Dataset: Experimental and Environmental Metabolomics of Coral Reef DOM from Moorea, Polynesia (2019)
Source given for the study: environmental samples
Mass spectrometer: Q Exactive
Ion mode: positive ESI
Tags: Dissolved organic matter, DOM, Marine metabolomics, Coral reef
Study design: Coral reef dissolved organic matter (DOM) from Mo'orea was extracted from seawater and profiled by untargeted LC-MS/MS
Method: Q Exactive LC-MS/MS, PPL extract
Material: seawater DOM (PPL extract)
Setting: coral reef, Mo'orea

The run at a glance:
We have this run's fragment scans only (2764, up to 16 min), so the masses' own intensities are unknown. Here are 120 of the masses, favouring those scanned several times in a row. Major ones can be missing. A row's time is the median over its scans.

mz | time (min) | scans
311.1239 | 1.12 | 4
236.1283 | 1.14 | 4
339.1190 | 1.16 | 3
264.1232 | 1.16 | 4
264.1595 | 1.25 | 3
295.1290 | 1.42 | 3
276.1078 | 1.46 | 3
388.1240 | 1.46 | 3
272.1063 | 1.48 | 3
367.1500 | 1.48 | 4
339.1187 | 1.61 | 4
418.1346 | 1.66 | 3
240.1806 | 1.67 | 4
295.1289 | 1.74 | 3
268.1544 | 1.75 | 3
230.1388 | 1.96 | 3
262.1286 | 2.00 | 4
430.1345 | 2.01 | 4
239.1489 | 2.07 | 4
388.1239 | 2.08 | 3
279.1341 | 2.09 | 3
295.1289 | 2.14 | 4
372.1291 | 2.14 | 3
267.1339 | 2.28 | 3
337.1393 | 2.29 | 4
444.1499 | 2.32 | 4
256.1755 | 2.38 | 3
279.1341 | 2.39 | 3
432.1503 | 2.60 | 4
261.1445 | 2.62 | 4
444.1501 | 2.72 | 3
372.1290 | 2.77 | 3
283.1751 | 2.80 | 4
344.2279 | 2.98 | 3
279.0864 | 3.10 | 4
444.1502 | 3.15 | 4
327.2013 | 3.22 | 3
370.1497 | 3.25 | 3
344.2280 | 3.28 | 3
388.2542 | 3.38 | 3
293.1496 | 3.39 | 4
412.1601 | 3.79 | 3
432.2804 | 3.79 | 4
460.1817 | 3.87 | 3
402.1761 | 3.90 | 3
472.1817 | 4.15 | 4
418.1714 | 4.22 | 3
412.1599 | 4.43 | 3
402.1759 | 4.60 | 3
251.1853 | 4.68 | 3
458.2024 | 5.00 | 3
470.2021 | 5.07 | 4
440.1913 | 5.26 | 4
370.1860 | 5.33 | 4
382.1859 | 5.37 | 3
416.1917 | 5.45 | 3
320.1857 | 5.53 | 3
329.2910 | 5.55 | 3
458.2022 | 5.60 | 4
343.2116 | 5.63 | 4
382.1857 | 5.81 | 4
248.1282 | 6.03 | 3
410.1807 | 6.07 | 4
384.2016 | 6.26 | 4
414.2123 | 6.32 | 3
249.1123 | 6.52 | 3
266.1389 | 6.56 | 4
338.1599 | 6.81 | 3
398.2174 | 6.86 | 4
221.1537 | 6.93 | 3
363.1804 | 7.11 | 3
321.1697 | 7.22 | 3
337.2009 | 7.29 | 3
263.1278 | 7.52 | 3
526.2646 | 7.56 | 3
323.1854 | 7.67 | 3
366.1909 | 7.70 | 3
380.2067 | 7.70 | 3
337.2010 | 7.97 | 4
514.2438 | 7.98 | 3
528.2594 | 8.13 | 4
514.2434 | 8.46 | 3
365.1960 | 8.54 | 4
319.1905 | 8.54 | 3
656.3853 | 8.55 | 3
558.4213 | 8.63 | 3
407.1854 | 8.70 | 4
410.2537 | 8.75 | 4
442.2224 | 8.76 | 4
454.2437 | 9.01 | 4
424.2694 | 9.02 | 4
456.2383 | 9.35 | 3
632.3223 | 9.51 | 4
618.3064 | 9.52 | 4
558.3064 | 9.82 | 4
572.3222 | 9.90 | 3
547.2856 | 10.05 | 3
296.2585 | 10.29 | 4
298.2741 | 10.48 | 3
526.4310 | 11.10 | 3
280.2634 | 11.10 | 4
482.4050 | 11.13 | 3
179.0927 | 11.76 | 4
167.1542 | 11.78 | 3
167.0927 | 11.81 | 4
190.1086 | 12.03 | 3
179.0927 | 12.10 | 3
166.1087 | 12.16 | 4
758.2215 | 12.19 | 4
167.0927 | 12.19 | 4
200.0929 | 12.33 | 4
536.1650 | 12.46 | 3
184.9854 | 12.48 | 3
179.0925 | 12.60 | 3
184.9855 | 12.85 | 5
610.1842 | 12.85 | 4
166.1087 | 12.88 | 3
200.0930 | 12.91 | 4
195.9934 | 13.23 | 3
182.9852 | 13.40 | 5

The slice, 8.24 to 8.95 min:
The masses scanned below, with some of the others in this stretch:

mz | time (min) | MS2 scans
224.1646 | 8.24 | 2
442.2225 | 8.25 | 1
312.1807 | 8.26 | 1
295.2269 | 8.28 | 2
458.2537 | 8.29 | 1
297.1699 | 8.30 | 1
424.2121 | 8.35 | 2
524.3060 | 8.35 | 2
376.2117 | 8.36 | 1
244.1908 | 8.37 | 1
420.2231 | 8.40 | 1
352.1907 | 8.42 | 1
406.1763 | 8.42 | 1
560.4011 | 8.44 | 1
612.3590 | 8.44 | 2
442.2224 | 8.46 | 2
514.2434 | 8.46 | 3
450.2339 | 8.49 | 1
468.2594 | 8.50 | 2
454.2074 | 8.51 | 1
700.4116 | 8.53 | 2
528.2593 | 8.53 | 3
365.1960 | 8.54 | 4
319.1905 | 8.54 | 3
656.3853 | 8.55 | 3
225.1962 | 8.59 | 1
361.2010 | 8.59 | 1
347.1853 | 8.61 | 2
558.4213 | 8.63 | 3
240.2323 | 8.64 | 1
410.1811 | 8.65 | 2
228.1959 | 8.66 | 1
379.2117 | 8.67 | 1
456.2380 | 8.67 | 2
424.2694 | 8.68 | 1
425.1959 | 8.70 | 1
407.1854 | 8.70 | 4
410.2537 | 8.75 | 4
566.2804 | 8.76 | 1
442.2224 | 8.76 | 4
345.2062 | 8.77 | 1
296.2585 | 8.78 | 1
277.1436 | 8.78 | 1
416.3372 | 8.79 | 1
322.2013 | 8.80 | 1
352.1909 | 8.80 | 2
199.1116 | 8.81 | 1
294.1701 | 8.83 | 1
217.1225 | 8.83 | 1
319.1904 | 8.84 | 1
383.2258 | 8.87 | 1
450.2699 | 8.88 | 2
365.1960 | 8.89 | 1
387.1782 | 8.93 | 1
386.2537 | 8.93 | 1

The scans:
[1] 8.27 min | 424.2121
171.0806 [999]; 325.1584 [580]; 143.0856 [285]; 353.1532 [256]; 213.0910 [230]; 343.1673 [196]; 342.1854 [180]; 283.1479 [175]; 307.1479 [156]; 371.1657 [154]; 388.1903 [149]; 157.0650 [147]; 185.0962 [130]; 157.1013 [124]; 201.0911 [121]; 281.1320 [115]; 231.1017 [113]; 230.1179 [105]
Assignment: Assigned ions: 325.1584 C24H21O+, 171.0806 C12H11O+, 143.0856 C11H11+. C25H30NO5+; most likely C25H29NO5 as [M+H]+. No structure assigned. (p = 0.85)

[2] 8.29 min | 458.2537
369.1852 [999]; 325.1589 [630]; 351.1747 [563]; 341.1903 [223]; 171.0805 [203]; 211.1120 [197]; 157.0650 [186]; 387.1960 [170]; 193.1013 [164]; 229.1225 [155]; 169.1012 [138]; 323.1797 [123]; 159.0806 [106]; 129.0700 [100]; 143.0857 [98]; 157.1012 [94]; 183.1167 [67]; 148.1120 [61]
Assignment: Peaks explained: 369.1852 C26H25O2+, 341.1903 C25H25O+, 325.1589 C24H21O+. C26H36NO6+; most likely C26H32O6 as [M+NH4]+. No structure assigned. (p = 0.96)

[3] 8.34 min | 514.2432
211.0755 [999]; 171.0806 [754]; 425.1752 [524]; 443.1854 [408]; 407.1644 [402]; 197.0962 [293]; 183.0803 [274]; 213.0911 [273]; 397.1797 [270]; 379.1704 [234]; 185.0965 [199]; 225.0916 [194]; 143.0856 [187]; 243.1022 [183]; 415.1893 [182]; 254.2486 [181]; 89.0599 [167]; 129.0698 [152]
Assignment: Assigned ions: 443.1854 C28H27O5+, 425.1752 C28H25O4+, 211.0755 C14H11O2+, 171.0806 C12H11O+. C28H36NO8+; most likely C28H32O8 as [M+NH4]+. No structure assigned. (p = 0.93)

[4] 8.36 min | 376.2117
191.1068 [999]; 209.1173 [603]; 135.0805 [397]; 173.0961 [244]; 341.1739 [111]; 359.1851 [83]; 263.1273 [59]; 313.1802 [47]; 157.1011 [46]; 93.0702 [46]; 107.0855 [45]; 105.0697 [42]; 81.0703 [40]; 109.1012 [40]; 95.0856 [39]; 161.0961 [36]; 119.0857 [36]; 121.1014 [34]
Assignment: Assigned product ions: 209.1173 C12H17O3+, 191.1068 C12H15O2+. Composition C21H30NO5+; not identified further. (p = 1.00) Class: Benzene and substituted derivatives.

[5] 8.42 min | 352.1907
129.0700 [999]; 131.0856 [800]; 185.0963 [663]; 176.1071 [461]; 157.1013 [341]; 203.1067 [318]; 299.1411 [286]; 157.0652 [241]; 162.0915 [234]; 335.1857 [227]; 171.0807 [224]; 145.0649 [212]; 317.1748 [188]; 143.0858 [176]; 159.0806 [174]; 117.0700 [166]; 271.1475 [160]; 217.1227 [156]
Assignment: Fragment formulas: 185.0963 C13H13O+, 131.0856 C10H11+, 129.0700 C10H9+. Composition C22H26NO3+; not identified further. (p = 0.98)

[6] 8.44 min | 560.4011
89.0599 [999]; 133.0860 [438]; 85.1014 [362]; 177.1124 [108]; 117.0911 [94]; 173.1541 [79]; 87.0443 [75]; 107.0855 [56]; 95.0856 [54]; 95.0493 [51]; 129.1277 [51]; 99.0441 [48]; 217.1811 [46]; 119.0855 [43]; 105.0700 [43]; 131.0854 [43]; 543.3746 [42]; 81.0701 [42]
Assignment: Assigned ions: 133.0860 C6H13O3+, 89.0599 C4H9O2+, 85.1014 C6H13+. C26H58NO11+; most likely C26H54O11 as [M+NH4]+. No structure assigned. (p = 0.97). Class: Organooxygen compounds.
Possible structures for C26H54O11 [M+NH4]+ (probability):
- CCCCCCOCCOCCOCCOCCOCCOCCOCCOCCOCCOCCO: 0.10
- other: 0.90

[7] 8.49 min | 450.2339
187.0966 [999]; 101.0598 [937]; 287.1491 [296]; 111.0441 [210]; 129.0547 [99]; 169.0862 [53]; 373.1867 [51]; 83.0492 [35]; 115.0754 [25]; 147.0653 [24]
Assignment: C20H36NO10+; most likely C20H32O10 as [M+NH4]+. No structure assigned. (p = 0.91) Class: Carboxylic acids and derivatives.

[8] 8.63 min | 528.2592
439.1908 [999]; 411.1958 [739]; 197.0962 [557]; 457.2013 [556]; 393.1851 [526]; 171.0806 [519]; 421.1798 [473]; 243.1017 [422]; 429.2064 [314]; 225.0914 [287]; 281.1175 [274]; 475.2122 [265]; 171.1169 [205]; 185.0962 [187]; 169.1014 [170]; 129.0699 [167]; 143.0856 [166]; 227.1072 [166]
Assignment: Assigned ions: 439.1908 C29H27O4+, 411.1958 C28H27O3+. C29H38NO8+; most likely C29H34O8 as [M+NH4]+. No structure assigned. (p = 0.94)

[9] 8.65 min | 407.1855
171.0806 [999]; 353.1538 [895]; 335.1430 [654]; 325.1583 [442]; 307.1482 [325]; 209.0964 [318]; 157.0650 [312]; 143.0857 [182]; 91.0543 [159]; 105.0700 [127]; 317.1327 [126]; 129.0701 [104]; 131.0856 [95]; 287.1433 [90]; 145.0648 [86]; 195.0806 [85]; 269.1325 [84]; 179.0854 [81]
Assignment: Losses from the precursor: 3 H2O to 353.1538. Assigned product ions: 353.1538 C25H21O2+, 171.0806 C12H11O+. C25H27O5+; most likely C25H26O5 as [M+H]+. No structure assigned. (p = 0.70)

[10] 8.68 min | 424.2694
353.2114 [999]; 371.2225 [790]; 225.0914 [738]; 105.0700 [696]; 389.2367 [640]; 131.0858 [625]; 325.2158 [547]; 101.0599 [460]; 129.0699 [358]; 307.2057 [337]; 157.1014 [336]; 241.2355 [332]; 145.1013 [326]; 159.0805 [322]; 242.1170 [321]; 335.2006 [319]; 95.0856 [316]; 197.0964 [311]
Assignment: Assigned product ions: 371.2225 C23H31O4+, 353.2114 C23H29O3+, 325.2158 C22H29O2+, 225.0914 C15H13O2+, 131.0858 C10H11+, 105.0700 C8H9+. C23H38NO6+; most likely C23H34O6 as [M+NH4]+. No structure assigned. (p = 0.78). Class: Steroids and steroid derivatives.
Possible structures for C23H34O6 [M+NH4]+ (probability):
- CC12CCC3C(CCC4(C)C(C5=CC(=O)OC5)CCC34O)C1(O)C(O)CC(O)C2: 0.12
- Strophanthidol, CC12CCC3C(CCC4(O)CC(O)CCC34CO)C1(O)CCC2C1=CC(=O)OC1: 0.12
- CC12CC(O)C(O)CC1(O)CCC1C2CCC2(C)C(C3=CC(=O)OC3)CCC12O: 0.09
- CC12CC(O)(O)C(O)CC1CCC1C2CCC2(C)C(C3=CC(=O)OC3)CCC12O: 0.05
- 12beta-hydroxycoroglaucigenin, CC12C(O)CC3C(CCC4CC(O)CCC43CO)C1(O)CCC2C1=CC(=O)OC1: 0.04
- other: 0.58

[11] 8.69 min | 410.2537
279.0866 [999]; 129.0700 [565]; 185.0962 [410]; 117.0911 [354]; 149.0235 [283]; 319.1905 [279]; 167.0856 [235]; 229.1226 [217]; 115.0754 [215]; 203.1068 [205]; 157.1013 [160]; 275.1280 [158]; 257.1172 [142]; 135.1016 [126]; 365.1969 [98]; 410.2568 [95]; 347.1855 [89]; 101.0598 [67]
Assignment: Losses from the precursor: C3H9NO2 to 319.1905. C22H36NO6+; most likely C22H32O6 as [M+NH4]+. No structure assigned. A better scan would help confirm this. (p = 0.79)

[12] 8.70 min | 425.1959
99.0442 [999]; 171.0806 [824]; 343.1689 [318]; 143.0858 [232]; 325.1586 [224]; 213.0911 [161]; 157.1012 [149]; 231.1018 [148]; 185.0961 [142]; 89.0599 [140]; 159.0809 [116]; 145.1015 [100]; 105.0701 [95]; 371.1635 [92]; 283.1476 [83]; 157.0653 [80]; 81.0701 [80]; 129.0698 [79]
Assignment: Fragment formulas: 343.1689 C24H23O2+, 171.0806 C12H11O+, 99.0442 C5H7O2+. Composition C25H29O6+; not identified further. (p = 0.99)

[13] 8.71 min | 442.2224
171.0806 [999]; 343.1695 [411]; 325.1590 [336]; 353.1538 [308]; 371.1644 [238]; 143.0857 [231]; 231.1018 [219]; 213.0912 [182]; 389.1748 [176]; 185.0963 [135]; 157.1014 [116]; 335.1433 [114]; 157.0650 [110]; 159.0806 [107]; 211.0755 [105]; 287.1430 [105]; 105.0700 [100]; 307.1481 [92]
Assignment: Assigned product ions: 343.1695 C24H23O2+, 171.0806 C12H11O+. C25H32NO6+; most likely C25H28O6 as [M+NH4]+. No structure assigned. (p = 0.90)

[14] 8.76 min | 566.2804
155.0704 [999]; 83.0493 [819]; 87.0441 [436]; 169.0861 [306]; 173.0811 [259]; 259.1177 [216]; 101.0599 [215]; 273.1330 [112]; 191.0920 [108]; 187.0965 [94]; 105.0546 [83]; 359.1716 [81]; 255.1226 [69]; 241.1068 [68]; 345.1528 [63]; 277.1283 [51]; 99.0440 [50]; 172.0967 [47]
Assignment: Fragment formulas: 155.0704 C8H11O3+, 83.0493 C5H7O+. C25H44NO13+; most likely C25H40O13 as [M+NH4]+. No structure assigned. (p = 0.99) Class: Carboxylic acids and derivatives.

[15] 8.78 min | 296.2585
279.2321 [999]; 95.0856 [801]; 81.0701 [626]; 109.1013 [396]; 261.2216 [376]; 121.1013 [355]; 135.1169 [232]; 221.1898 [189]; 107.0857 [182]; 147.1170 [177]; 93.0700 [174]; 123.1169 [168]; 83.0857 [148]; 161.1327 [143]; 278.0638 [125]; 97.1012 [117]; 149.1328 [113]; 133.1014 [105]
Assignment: Fragment formulas: 279.2321 C18H31O2+, 95.0856 C7H11+, 81.0701 C6H9+. Composition C18H34NO2+; not identified further. (p = 1.00)

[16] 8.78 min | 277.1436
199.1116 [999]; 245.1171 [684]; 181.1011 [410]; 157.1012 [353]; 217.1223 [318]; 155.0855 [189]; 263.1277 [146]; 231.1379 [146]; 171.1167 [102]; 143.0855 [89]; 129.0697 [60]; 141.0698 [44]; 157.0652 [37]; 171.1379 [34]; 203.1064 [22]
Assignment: Peaks explained: 245.1171 C15H17O3+, 199.1116 C14H15O+, 181.1011 C14H13+, 157.1012 C12H13+. Composition C16H21O4+; not identified further. (p = 1.00)

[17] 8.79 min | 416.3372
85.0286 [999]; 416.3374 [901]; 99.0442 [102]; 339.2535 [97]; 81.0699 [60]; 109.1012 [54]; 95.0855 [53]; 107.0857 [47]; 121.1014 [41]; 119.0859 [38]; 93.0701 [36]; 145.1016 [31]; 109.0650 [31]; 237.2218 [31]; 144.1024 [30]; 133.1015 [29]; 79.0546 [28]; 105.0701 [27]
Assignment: [M+H]+ of CAR 16:0;O, C23H45NO5 (rule-based lipid annotation). The places of the oxygens and of any double bond are not determined.

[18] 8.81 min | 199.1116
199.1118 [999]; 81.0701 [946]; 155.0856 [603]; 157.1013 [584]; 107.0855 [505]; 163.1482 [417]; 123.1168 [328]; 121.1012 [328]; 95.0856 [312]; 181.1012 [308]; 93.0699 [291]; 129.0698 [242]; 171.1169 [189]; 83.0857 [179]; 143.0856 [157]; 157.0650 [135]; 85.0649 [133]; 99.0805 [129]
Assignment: Assigned product ions: 181.1012 C14H13+, 157.1013 C12H13+, 155.0856 C12H11+, 107.0855 C8H11+, 95.0856 C7H11+, 81.0701 C6H9+. Composition C14H15O+; not identified further. (p = 1.00)

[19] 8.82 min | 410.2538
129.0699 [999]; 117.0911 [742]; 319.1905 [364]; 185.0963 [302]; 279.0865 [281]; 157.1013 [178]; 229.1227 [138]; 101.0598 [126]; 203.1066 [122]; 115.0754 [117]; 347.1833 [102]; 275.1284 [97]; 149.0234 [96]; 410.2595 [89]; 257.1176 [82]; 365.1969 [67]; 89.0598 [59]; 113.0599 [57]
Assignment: Losses from the precursor: C3H9NO2 to 319.1905. Peaks explained: 319.1905 C19H27O4+, 185.0963 C13H13O+, 157.1013 C12H13+, 129.0699 C10H9+, 117.0911 C6H13O2+, 101.0598 C5H9O2+. C22H36NO6+; most likely C22H32O6 as [M+NH4]+. No structure assigned. (p = 0.88)

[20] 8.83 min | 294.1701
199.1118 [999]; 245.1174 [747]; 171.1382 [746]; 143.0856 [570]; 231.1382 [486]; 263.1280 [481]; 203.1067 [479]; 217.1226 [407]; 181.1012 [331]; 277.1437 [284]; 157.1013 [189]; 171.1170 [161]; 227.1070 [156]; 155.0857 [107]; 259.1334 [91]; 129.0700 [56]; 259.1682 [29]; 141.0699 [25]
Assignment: Fragments: 245.1174 C15H17O3+, 199.1118 C14H15O+, 171.1382 C10H19O2+. C16H24NO4+; most likely C16H20O4 as [M+NH4]+. No structure assigned. (p = 0.98). Class: Prenol lipids.
Possible structures for C16H20O4 [M+NH4]+ (probability):
- C=C1C(=O)OC2C=C(C)CCC=C(C(=O)OC)CCC12: 0.07
- C=C(CCC(=O)OC)C1=C(C)CC2OC(=O)C(=C)C2C1: 0.05
- other: 0.88

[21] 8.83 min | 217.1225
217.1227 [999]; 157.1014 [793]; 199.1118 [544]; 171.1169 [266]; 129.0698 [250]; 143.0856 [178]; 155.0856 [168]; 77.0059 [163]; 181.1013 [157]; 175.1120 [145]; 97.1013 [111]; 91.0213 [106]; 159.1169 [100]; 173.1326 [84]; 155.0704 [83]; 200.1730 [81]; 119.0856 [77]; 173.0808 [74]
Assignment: Fragment formulas: 199.1118 C14H15O+, 171.1169 C13H15+, 157.1014 C12H13+, 129.0698 C10H9+. Composition C14H17O2+; not identified further. (p = 1.00)

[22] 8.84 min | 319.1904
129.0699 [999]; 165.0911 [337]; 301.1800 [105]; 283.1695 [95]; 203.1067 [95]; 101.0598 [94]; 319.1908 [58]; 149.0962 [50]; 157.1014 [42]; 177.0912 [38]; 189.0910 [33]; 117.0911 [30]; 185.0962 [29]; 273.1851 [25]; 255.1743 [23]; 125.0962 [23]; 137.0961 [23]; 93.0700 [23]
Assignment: Fragment formulas: 165.0911 C10H13O2+, 129.0699 C10H9+. Composition C19H27O4+; not identified further. (p = 0.99)

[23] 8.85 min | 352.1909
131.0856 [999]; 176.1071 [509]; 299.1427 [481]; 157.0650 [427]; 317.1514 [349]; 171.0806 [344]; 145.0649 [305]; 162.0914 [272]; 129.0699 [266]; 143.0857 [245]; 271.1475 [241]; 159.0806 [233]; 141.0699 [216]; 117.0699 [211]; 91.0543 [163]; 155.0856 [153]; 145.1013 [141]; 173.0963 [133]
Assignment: Peaks explained: 299.1427 C22H19O+, 176.1071 C11H14NO+, 131.0856 C10H11+. Composition C22H26NO3+; not identified further. (p = 0.98)

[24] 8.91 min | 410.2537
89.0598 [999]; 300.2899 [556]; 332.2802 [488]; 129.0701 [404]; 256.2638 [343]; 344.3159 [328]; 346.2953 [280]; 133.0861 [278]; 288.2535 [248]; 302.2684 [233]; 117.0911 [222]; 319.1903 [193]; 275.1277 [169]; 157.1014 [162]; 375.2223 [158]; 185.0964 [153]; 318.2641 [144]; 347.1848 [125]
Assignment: Losses from the precursor: C3H9NO2 to 319.1903. Fragments: 347.1848 C20H27O5+, 319.1903 C19H27O4+, 185.0964 C13H13O+, 157.1014 C12H13+, 129.0701 C10H9+, 117.0911 C6H13O2+. C22H36NO6+; most likely C22H32O6 as [M+NH4]+. No structure assigned.

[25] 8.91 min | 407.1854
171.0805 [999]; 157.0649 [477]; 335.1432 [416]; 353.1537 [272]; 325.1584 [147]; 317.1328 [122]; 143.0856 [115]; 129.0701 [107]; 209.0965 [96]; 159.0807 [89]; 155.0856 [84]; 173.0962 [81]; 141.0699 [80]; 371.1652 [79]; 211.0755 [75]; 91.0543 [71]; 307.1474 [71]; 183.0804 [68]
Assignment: This mass peaks at the same time as that of scan 13, and together they fit one molecule, C25H28O6, as [M+NH4]+ there and [M+H-H2O]+ here. So this ion is probably C25H27O5+.

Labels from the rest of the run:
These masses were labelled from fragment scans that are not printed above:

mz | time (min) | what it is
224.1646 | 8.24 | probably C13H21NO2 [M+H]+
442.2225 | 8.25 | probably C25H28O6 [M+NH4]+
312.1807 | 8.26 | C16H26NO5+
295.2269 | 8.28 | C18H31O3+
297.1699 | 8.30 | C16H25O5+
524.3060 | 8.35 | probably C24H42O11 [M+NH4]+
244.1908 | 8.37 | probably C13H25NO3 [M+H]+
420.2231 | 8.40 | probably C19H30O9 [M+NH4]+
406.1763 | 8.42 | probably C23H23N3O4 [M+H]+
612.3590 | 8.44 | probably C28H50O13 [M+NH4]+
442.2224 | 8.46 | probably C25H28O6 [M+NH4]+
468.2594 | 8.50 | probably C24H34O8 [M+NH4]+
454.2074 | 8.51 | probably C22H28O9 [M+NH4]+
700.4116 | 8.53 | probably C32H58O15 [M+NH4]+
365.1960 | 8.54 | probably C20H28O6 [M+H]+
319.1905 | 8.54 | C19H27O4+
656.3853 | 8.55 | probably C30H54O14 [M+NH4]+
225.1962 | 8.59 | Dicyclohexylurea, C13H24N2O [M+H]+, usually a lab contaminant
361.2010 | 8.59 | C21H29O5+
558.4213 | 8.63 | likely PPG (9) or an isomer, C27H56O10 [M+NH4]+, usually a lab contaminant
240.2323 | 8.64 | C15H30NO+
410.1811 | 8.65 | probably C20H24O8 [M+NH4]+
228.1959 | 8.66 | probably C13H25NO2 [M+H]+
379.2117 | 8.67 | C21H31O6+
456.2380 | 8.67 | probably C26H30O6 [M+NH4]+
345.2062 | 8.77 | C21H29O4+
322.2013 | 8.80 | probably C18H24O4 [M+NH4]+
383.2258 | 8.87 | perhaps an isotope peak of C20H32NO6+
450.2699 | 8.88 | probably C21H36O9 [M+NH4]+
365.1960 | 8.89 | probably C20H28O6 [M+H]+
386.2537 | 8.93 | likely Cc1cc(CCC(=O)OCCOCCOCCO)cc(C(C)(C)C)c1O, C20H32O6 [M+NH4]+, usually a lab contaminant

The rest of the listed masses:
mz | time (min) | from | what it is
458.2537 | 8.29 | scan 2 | probably C26H32O6 [M+NH4]+
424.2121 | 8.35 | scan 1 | probably C25H29NO5 [M+H]+
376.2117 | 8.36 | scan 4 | C21H30NO5+
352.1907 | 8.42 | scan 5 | C22H26NO3+
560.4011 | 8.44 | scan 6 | probably C26H54O11 [M+NH4]+
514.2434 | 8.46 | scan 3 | probably C28H32O8 [M+NH4]+
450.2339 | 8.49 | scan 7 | probably C20H32O10 [M+NH4]+
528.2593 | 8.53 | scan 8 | probably C29H34O8 [M+NH4]+
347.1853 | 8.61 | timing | probably [M+H-H2O]+ of the molecule that gives 365.1960 (C20H28O6)
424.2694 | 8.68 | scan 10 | probably C23H34O6 [M+NH4]+
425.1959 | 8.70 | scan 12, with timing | probably [M+H]+ of the molecule that gives 442.2224 (C25H28O6)
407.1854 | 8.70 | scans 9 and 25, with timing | probably [M+H-H2O]+ of the molecule that gives 442.2224 (C25H28O6)
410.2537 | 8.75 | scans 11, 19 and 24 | probably C22H32O6 [M+NH4]+
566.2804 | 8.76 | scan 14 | probably C25H40O13 [M+NH4]+
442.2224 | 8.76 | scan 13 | probably C25H28O6 [M+NH4]+
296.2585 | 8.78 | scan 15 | C18H34NO2+
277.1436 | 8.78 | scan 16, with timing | probably [M+H]+ of the molecule that gives 294.1701 (C16H20O4)
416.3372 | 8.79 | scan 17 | CAR 16:0;O, C23H45NO5 [M+H]+
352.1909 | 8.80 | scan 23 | C22H26NO3+
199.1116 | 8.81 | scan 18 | C14H15O+
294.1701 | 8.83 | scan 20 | probably C16H20O4 [M+NH4]+
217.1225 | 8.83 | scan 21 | C14H17O2+
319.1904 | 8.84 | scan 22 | C19H27O4+
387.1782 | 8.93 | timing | probably [M+Na]+ of the molecule that gives 365.1960 (C20H28O6)

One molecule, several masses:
- At 8.54 min, 2 masses probably come from one molecule, C20H28O6: 365.1960 [M+H]+ and 347.1853 [M+H-H2O]+.
- At 8.76 min, 3 masses probably come from one molecule, C25H28O6: 442.2224 [M+NH4]+, 425.1959 [M+H]+ and 407.1854 [M+H-H2O]+.
- At 8.83 min, 2 masses probably come from one molecule, C16H20O4: 294.1701 [M+NH4]+ and 277.1436 [M+H]+.
- At 8.89 min, 2 masses probably come from one molecule, C20H28O6: 365.1960 [M+H]+ and 387.1782 [M+Na]+.